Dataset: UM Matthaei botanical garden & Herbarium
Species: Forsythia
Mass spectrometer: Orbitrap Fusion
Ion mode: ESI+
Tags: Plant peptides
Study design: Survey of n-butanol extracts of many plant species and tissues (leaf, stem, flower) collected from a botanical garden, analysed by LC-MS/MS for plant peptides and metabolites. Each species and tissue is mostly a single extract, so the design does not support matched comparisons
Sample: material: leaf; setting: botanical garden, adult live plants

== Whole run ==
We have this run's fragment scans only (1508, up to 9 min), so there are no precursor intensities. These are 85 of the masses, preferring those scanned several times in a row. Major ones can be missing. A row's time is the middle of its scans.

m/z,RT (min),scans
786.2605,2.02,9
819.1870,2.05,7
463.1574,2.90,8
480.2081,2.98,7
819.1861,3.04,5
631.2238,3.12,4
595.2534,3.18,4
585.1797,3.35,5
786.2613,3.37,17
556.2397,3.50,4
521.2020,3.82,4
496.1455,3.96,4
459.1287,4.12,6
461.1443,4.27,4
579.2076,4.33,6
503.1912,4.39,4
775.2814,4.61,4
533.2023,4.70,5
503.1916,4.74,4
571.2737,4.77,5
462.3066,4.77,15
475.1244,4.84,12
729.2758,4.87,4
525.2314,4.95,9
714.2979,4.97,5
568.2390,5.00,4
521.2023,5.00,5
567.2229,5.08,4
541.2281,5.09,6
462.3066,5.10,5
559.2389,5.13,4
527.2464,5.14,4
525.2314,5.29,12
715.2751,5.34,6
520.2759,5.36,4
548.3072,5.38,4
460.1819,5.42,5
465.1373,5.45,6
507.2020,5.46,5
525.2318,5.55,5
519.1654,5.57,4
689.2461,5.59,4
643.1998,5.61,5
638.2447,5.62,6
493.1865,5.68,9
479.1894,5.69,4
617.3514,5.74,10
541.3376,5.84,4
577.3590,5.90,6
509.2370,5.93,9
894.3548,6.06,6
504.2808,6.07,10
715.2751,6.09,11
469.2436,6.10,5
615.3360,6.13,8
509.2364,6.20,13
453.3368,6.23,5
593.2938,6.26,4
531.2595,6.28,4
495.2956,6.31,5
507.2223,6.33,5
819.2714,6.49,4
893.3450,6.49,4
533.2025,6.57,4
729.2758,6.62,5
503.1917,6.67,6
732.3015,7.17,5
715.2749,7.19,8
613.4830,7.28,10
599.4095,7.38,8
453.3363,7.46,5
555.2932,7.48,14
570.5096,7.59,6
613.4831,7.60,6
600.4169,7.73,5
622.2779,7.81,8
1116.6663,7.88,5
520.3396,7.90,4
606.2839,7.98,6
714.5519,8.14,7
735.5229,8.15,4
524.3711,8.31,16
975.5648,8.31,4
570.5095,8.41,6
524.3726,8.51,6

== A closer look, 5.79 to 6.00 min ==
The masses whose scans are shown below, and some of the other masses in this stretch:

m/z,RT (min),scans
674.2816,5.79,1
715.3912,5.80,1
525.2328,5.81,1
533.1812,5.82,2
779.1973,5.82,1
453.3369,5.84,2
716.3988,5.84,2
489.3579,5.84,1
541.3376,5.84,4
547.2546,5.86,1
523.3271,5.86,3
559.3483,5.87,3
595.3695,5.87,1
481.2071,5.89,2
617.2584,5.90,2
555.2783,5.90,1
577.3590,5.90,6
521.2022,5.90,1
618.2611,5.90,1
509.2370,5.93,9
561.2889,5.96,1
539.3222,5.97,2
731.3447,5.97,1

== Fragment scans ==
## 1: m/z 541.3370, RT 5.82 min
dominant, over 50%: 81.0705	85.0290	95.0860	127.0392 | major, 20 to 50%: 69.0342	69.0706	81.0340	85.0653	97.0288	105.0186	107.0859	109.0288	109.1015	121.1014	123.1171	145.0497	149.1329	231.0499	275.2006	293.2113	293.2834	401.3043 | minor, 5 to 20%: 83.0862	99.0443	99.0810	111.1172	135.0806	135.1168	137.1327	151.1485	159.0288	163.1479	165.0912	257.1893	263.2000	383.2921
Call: Composition C29H49O9+; not identified further. Confidence 0.97.
Annotated peaks: 293.2113 = C18H29O3+; 275.2006 = C18H27O2+; 231.0499 = C9H11O7+; 165.0912 = C10H13O2+; 163.1479 = C12H19+; 159.0288 = C6H7O5+; 151.1485 = C11H19+; 149.1329 = C11H17+; 145.0497 = C6H9O4+; 137.1327 = C10H17+; 135.1168 = C10H15+; 135.0806 = C9H11O+; 127.0392 = C6H7O3+; 123.1171 = C9H15+; 121.1014 = C9H13+; 111.1172 = C8H15+; 109.1015 = C8H13+; 109.0288 = C6H5O2+; 107.0859 = C8H11+; 105.0186 = C3H5O4+; 99.0810 = C6H11O+; 99.0443 = C5H7O2+; 97.0288 = C5H5O2+; 95.0860 = C7H11+; 85.0653 = C5H9O+; 85.0290 = C4H5O2+; 83.0862 = C6H11+; 81.0705 = C6H9+; 81.0340 = C5H5O+; 69.0706 = C5H9+; 69.0342 = C4H5O+

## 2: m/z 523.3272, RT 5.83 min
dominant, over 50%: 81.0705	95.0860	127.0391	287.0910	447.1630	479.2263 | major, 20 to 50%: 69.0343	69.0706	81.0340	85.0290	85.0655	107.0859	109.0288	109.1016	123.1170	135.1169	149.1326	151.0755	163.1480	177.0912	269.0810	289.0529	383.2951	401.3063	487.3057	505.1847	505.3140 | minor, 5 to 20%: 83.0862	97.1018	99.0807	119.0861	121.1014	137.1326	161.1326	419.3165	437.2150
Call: Ion formula probably C29H47O8+. This scan alone may not settle the call. Confidence 0.74.
Annotated peaks: 487.3057 = C29H43O6+; 419.3165 = C26H43O4+; 401.3063 = C26H41O3+; 383.2951 = C26H39O2+; 269.0810 = C16H13O4+; 177.0912 = C11H13O2+; 163.1480 = C12H19+; 161.1326 = C12H17+; 151.0755 = C9H11O2+; 149.1326 = C11H17+; 137.1326 = C10H17+; 135.1169 = C10H15+; 127.0391 = C6H7O3+; 123.1170 = C9H15+; 121.1014 = C9H13+; 119.0861 = C9H11+; 109.1016 = C8H13+; 109.0288 = C6H5O2+; 107.0859 = C8H11+; 99.0807 = C6H11O+; 97.1018 = C7H13+; 95.0860 = C7H11+; 85.0655 = C5H9O+; 85.0290 = C4H5O2+; 83.0862 = C6H11+; 81.0705 = C6H9+; 81.0340 = C5H5O+; 69.0706 = C5H9+; 69.0343 = C4H5O+

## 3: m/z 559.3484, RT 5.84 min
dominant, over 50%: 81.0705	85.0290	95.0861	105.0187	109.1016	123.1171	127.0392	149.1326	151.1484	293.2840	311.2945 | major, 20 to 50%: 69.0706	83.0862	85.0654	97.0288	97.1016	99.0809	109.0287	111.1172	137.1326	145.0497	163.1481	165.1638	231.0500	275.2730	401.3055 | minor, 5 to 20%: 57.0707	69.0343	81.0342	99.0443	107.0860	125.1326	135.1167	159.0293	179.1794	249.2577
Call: Ion formula probably C29H51O10+. Confidence 0.81.
Annotated peaks: 401.3055 = C26H41O3+; 311.2945 = C20H39O2+; 293.2840 = C20H37O+; 249.2577 = C18H33+; 231.0500 = C9H11O7+; 179.1794 = C13H23+; 165.1638 = C12H21+; 163.1481 = C12H19+; 159.0293 = C6H7O5+; 151.1484 = C11H19+; 149.1326 = C11H17+; 145.0497 = C6H9O4+; 137.1326 = C10H17+; 135.1167 = C10H15+; 127.0392 = C6H7O3+; 125.1326 = C9H17+; 123.1171 = C9H15+; 111.1172 = C8H15+; 109.1016 = C8H13+; 109.0287 = C6H5O2+; 107.0860 = C8H11+; 105.0187 = C3H5O4+; 99.0809 = C6H11O+; 99.0443 = C5H7O2+; 97.1016 = C7H13+; 97.0288 = C5H5O2+; 95.0861 = C7H11+; 85.0654 = C5H9O+; 85.0290 = C4H5O2+; 83.0862 = C6H11+; 81.0705 = C6H9+; 81.0342 = C5H5O+; 69.0706 = C5H9+; 69.0343 = C4H5O+; 57.0707 = C4H9+

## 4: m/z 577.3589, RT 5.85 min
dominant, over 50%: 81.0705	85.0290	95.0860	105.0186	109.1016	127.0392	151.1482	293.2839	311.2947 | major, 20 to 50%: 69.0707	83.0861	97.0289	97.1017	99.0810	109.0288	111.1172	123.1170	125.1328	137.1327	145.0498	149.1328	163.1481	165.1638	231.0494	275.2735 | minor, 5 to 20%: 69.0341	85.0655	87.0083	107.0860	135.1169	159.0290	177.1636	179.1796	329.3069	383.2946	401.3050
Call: Ion formula probably C29H53O11+. Another ion of the same compound would help confirm this. Confidence 0.79.
Annotated peaks: 401.3050 = C26H41O3+; 383.2946 = C26H39O2+; 329.3069 = C20H41O3+; 311.2947 = C20H39O2+; 293.2839 = C20H37O+; 275.2735 = C20H35+; 179.1796 = C13H23+; 177.1636 = C13H21+; 165.1638 = C12H21+; 163.1481 = C12H19+; 159.0290 = C6H7O5+; 151.1482 = C11H19+; 149.1328 = C11H17+; 145.0498 = C6H9O4+; 137.1327 = C10H17+; 135.1169 = C10H15+; 127.0392 = C6H7O3+; 125.1328 = C9H17+; 123.1170 = C9H15+; 111.1172 = C8H15+; 109.1016 = C8H13+; 109.0288 = C6H5O2+; 107.0860 = C8H11+; 105.0186 = C3H5O4+; 99.0810 = C6H11O+; 97.1017 = C7H13+; 97.0289 = C5H5O2+; 95.0860 = C7H11+; 87.0083 = C3H3O3+; 85.0655 = C5H9O+; 85.0290 = C4H5O2+; 83.0861 = C6H11+; 81.0705 = C6H9+; 69.0707 = C5H9+; 69.0341 = C4H5O+

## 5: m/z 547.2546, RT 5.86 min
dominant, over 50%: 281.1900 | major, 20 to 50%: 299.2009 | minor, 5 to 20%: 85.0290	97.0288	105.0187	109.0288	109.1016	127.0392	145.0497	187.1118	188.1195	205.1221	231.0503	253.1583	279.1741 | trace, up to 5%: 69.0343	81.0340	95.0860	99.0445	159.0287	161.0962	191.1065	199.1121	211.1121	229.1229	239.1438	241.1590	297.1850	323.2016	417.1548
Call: Composition C29H39O10+; not identified further. Confidence 0.95. Class: Prenol lipids.
Annotated peaks: 299.2009 = C20H27O2+; 281.1900 = C20H25O+; 279.1741 = C20H23O+; 231.0503 = C9H11O7+; 229.1229 = C15H17O2+; 205.1221 = C13H17O2+; 187.1118 = C13H15O+; 159.0287 = C6H7O5+; 145.0497 = C6H9O4+; 127.0392 = C6H7O3+; 109.1016 = C8H13+; 109.0288 = C6H5O2+; 105.0187 = C3H5O4+; 97.0288 = C5H5O2+; 85.0290 = C4H5O2+

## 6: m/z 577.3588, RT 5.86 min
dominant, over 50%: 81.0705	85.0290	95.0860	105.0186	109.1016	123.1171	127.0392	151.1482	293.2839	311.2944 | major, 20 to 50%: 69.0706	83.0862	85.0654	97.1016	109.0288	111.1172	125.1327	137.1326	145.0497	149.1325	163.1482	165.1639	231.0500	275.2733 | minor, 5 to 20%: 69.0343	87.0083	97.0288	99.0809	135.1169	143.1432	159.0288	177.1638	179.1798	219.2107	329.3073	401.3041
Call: Ion formula probably C29H53O11+. Another ion of the same compound would help confirm this. Confidence 0.78.
Annotated peaks: 329.3073 = C20H41O3+; 311.2944 = C20H39O2+; 293.2839 = C20H37O+; 275.2733 = C20H35+; 231.0500 = C9H11O7+; 219.2107 = C16H27+; 179.1798 = C13H23+; 177.1638 = C13H21+; 165.1639 = C12H21+; 163.1482 = C12H19+; 159.0288 = C6H7O5+; 151.1482 = C11H19+; 149.1325 = C11H17+; 145.0497 = C6H9O4+; 143.1432 = C9H19O+; 137.1326 = C10H17+; 135.1169 = C10H15+; 127.0392 = C6H7O3+; 125.1327 = C9H17+; 123.1171 = C9H15+; 111.1172 = C8H15+; 109.1016 = C8H13+; 109.0288 = C6H5O2+; 105.0186 = C3H5O4+; 99.0809 = C6H11O+; 97.1016 = C7H13+; 97.0288 = C5H5O2+; 95.0860 = C7H11+; 87.0083 = C3H3O3+; 85.0654 = C5H9O+; 85.0290 = C4H5O2+; 83.0862 = C6H11+; 81.0705 = C6H9+; 69.0706 = C5H9+; 69.0343 = C4H5O+

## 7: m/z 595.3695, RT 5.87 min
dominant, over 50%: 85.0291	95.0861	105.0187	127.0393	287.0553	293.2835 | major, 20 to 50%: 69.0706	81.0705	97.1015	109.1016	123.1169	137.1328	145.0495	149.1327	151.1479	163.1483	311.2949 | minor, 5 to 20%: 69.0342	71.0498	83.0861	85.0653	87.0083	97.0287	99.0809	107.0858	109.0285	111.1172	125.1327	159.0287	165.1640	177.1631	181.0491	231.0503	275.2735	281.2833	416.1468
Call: C29H55O12+; most likely C29H54O12 as [M+H]+. No structure assigned. Another ion of the same compound would help confirm this. Confidence 0.71.
Annotated peaks: 311.2949 = C20H39O2+; 275.2735 = C20H35+; 231.0503 = C9H11O7+; 181.0491 = C9H9O4+; 165.1640 = C12H21+; 163.1483 = C12H19+; 159.0287 = C6H7O5+; 151.1479 = C11H19+; 149.1327 = C11H17+; 145.0495 = C6H9O4+; 137.1328 = C10H17+; 127.0393 = C6H7O3+; 125.1327 = C9H17+; 123.1169 = C9H15+; 111.1172 = C8H15+; 109.1016 = C8H13+; 109.0285 = C6H5O2+; 107.0858 = C8H11+; 105.0187 = C3H5O4+; 99.0809 = C6H11O+; 97.1015 = C7H13+; 97.0287 = C5H5O2+; 95.0861 = C7H11+; 87.0083 = C3H3O3+; 85.0653 = C5H9O+; 85.0291 = C4H5O2+; 83.0861 = C6H11+; 81.0705 = C6H9+; 71.0498 = C4H7O+; 69.0706 = C5H9+; 69.0342 = C4H5O+

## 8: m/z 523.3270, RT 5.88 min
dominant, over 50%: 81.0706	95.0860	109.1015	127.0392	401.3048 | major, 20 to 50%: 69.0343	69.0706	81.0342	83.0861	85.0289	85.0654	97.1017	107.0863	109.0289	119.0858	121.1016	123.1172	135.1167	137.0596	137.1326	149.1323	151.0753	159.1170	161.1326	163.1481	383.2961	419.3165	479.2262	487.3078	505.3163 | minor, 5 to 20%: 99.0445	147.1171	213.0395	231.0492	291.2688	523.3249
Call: Composition C29H47O8+; not identified further. Confidence 0.99. Class: Prenol lipids.
Annotated peaks: 523.3249 = C29H47O8+ precursor; 505.3163 = C29H45O7+; 487.3078 = C29H43O6+; 419.3165 = C26H43O4+; 401.3048 = C26H41O3+; 383.2961 = C26H39O2+; 291.2688 = C20H35O+; 213.0395 = C9H9O6+; 163.1481 = C12H19+; 161.1326 = C12H17+; 159.1170 = C12H15+; 151.0753 = C9H11O2+; 149.1323 = C11H17+; 147.1171 = C11H15+; 137.1326 = C10H17+; 137.0596 = C8H9O2+; 135.1167 = C10H15+; 127.0392 = C6H7O3+; 123.1172 = C9H15+; 121.1016 = C9H13+; 119.0858 = C9H11+; 109.1015 = C8H13+; 109.0289 = C6H5O2+; 107.0863 = C8H11+; 99.0445 = C5H7O2+; 97.1017 = C7H13+; 95.0860 = C7H11+; 85.0654 = C5H9O+; 85.0289 = C4H5O2+; 83.0861 = C6H11+; 81.0706 = C6H9+; 81.0342 = C5H5O+; 69.0706 = C5H9+; 69.0343 = C4H5O+

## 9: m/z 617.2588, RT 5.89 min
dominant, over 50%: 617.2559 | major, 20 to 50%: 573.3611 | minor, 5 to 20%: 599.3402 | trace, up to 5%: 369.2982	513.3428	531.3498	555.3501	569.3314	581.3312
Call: Ion formula probably C30H42NaO12+. This scan alone may not settle the call.

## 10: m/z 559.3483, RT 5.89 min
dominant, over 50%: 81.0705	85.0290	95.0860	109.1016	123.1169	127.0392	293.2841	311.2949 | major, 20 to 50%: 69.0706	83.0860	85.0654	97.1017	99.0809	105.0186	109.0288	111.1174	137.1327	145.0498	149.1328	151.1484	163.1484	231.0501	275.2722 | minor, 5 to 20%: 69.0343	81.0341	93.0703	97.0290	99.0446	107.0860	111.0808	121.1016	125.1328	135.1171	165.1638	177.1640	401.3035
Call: Elutes with scan 7, and the two masses fit one molecule, C29H54O12, as [M+H]+ there and [M+H-2H2O]+ here. The ion is then C29H51O10+.
Annotated peaks: 311.2949 = C20H39O2+; 293.2841 = C20H37O+; 231.0501 = C9H11O7+; 177.1640 = C13H21+; 165.1638 = C12H21+; 163.1484 = C12H19+; 151.1484 = C11H19+; 149.1328 = C11H17+; 145.0498 = C6H9O4+; 137.1327 = C10H17+; 135.1171 = C10H15+; 127.0392 = C6H7O3+; 125.1328 = C9H17+; 123.1169 = C9H15+; 121.1016 = C9H13+; 111.1174 = C8H15+; 111.0808 = C7H11O+; 109.1016 = C8H13+; 109.0288 = C6H5O2+; 107.0860 = C8H11+; 105.0186 = C3H5O4+; 99.0809 = C6H11O+; 99.0446 = C5H7O2+; 97.1017 = C7H13+; 97.0290 = C5H5O2+; 95.0860 = C7H11+; 93.0703 = C7H9+; 85.0654 = C5H9O+; 85.0290 = C4H5O2+; 83.0860 = C6H11+; 81.0705 = C6H9+; 81.0341 = C5H5O+; 69.0706 = C5H9+; 69.0343 = C4H5O+

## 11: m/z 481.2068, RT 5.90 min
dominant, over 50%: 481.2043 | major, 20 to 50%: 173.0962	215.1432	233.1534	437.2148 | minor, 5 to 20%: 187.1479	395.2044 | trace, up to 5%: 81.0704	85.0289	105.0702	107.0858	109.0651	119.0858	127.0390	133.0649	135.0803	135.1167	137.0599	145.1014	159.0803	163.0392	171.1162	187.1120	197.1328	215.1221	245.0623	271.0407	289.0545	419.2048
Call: Small ions: 127.0390 C6H7O3+, 119.0858 C9H11+, 109.0651 C7H9O+.

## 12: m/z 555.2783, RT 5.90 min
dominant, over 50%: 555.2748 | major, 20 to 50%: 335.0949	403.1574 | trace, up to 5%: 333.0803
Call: Formula candidates: C26H44NaO11+ 0.62. If right, neutral C26H44O11, [M+Na]+. Assuming C26H44NaO11+: fragment formulas: 403.1574 C16H28NaO10+, 335.0949 C11H20NaO10+, 333.0803 C11H18NaO10+.

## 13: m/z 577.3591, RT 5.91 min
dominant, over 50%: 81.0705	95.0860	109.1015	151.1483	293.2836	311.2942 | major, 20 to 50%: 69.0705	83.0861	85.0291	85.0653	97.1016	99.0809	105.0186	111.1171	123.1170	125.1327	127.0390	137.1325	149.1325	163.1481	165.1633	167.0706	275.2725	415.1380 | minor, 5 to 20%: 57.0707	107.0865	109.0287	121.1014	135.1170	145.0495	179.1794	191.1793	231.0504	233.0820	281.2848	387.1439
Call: Comes out with scan 7, and the two masses fit one molecule, C29H54O12, as [M+H]+ there and [M+H-H2O]+ here. The ion is then C29H53O11+.
Annotated peaks: 281.2848 = C19H37O+; 233.0820 = C13H13O4+; 231.0504 = C9H11O7+; 191.1793 = C14H23+; 179.1794 = C13H23+; 167.0706 = C9H11O3+; 165.1633 = C12H21+; 163.1481 = C12H19+; 151.1483 = C11H19+; 149.1325 = C11H17+; 145.0495 = C6H9O4+; 137.1325 = C10H17+; 135.1170 = C10H15+; 127.0390 = C6H7O3+; 125.1327 = C9H17+; 123.1170 = C9H15+; 121.1014 = C9H13+; 111.1171 = C8H15+; 109.1015 = C8H13+; 109.0287 = C6H5O2+; 107.0865 = C8H11+; 105.0186 = C3H5O4+; 99.0809 = C6H11O+; 97.1016 = C7H13+; 95.0860 = C7H11+; 85.0653 = C5H9O+; 85.0291 = C4H5O2+; 83.0861 = C6H11+; 81.0705 = C6H9+; 69.0705 = C5H9+; 57.0707 = C4H9+

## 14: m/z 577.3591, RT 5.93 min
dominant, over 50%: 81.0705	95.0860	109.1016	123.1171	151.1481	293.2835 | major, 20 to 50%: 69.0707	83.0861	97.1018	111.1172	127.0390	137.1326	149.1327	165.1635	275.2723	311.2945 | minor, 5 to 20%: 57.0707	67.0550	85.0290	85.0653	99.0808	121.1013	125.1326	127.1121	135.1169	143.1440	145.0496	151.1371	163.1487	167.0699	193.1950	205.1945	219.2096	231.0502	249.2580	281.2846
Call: Appears at about the same time as scan 7, and together they fit one molecule, C29H54O12, as [M+H]+ there and [M+H-H2O]+ here. So this ion is probably C29H53O11+.
Annotated peaks: 311.2945 = C20H39O2+; 281.2846 = C19H37O+; 249.2580 = C18H33+; 231.0502 = C9H11O7+; 193.1950 = C14H25+; 167.0699 = C9H11O3+; 165.1635 = C12H21+; 163.1487 = C12H19+; 151.1481 = C11H19+; 149.1327 = C11H17+; 145.0496 = C6H9O4+; 143.1440 = C9H19O+; 137.1326 = C10H17+; 135.1169 = C10H15+; 127.1121 = C8H15O+; 127.0390 = C6H7O3+; 125.1326 = C9H17+; 123.1171 = C9H15+; 121.1013 = C9H13+; 111.1172 = C8H15+; 109.1016 = C8H13+; 99.0808 = C6H11O+; 97.1018 = C7H13+; 95.0860 = C7H11+; 85.0653 = C5H9O+; 85.0290 = C4H5O2+; 83.0861 = C6H11+; 81.0705 = C6H9+; 69.0707 = C5H9+; 67.0550 = C5H7+; 57.0707 = C4H9+

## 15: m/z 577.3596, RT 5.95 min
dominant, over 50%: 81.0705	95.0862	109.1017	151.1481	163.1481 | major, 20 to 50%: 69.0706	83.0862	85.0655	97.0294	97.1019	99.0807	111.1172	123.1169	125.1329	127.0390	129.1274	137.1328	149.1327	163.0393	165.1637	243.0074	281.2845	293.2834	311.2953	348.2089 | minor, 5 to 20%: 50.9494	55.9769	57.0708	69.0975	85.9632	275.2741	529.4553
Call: Appears at about the same time as scan 7, and together they fit one molecule, C29H54O12, as [M+H]+ there and [M+H-H2O]+ here. The ion is then C29H53O11+.
Annotated peaks: 311.2953 = C20H39O2+; 281.2845 = C19H37O+; 275.2741 = C20H35+; 165.1637 = C12H21+; 163.1481 = C12H19+; 163.0393 = C9H7O3+; 151.1481 = C11H19+; 149.1327 = C11H17+; 137.1328 = C10H17+; 129.1274 = C8H17O+; 127.0390 = C6H7O3+; 125.1329 = C9H17+; 123.1169 = C9H15+; 111.1172 = C8H15+; 109.1017 = C8H13+; 99.0807 = C6H11O+; 97.1019 = C7H13+; 97.0294 = C5H5O2+; 95.0862 = C7H11+; 85.0655 = C5H9O+; 83.0862 = C6H11+; 81.0705 = C6H9+; 69.0706 = C5H9+; 57.0708 = C4H9+

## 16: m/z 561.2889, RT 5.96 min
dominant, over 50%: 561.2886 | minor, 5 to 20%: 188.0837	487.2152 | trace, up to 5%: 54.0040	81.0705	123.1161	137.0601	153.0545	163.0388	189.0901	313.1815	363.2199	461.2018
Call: Formula candidates: C31H45O7S+ 0.32. Small ions: 81.0705 C6H9+.

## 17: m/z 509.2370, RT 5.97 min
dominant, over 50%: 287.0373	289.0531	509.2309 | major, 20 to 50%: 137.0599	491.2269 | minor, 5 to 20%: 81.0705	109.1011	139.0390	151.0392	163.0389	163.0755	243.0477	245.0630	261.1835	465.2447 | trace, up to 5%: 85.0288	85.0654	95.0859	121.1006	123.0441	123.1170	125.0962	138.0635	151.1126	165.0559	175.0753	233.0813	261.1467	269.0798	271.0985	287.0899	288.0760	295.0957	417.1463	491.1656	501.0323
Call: Formula candidates: C24H38NaO10+ 0.51. If right, neutral C24H38O10, [M+Na]+. Assuming C24H38NaO10+: peaks explained: 491.2269 C24H36NaO9+, 289.0531 C9H14NaO9+, 287.0373 C9H12NaO9+, 261.1835 C15H26NaO2+, 261.1467 C14H22NaO3+, 245.0630 C8H14NaO7+, 243.0477 C8H12NaO7+, 175.0753 C11H11O2+, 163.0755 C10H11O2+, 163.0389 C9H7O3+, 151.0392 C8H7O3+, 139.0390 C7H7O3+, 137.0599 C8H9O2+, 109.1011 C8H13+, 85.0288 C4H5O2+, 81.0705 C6H9+. Neutral losses: H2O to 491.2269.

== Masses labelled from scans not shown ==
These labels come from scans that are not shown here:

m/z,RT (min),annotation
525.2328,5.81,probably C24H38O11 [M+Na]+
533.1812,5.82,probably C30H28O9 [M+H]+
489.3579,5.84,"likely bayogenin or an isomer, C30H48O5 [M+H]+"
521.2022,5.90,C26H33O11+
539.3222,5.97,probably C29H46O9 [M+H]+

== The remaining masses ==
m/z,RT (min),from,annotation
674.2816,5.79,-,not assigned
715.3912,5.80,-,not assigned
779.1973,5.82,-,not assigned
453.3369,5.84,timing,probably [M+H-2H2O]+ of the molecule that gives 489.3579 (likely bayogenin or an isomer)
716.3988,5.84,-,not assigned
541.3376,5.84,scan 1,C29H49O9+
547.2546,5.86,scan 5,C29H39O10+
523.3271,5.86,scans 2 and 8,tentatively C29H47O8+
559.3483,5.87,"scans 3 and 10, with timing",probably [M+H-2H2O]+ of the molecule that gives 595.3695 (C29H54O12)
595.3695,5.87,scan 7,probably C29H54O12 [M+H]+
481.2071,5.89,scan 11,not assigned
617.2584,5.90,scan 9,tentatively C30H42NaO12+
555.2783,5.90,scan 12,not assigned
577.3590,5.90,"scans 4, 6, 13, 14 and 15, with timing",probably [M+H-H2O]+ of the molecule that gives 595.3695 (C29H54O12)
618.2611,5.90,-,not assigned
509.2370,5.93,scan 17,not assigned
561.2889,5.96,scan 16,not assigned
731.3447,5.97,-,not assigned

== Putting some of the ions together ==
- At 5.84 min, 2 masses probably come from one molecule, likely bayogenin or an isomer (C30H48O5): 489.3579 [M+H]+ and 453.3369 [M+H-2H2O]+.
- At 5.87 min, 3 masses probably come from one molecule, C29H54O12: 595.3695 [M+H]+, 577.3590 [M+H-H2O]+ and 559.3483 [M+H-2H2O]+.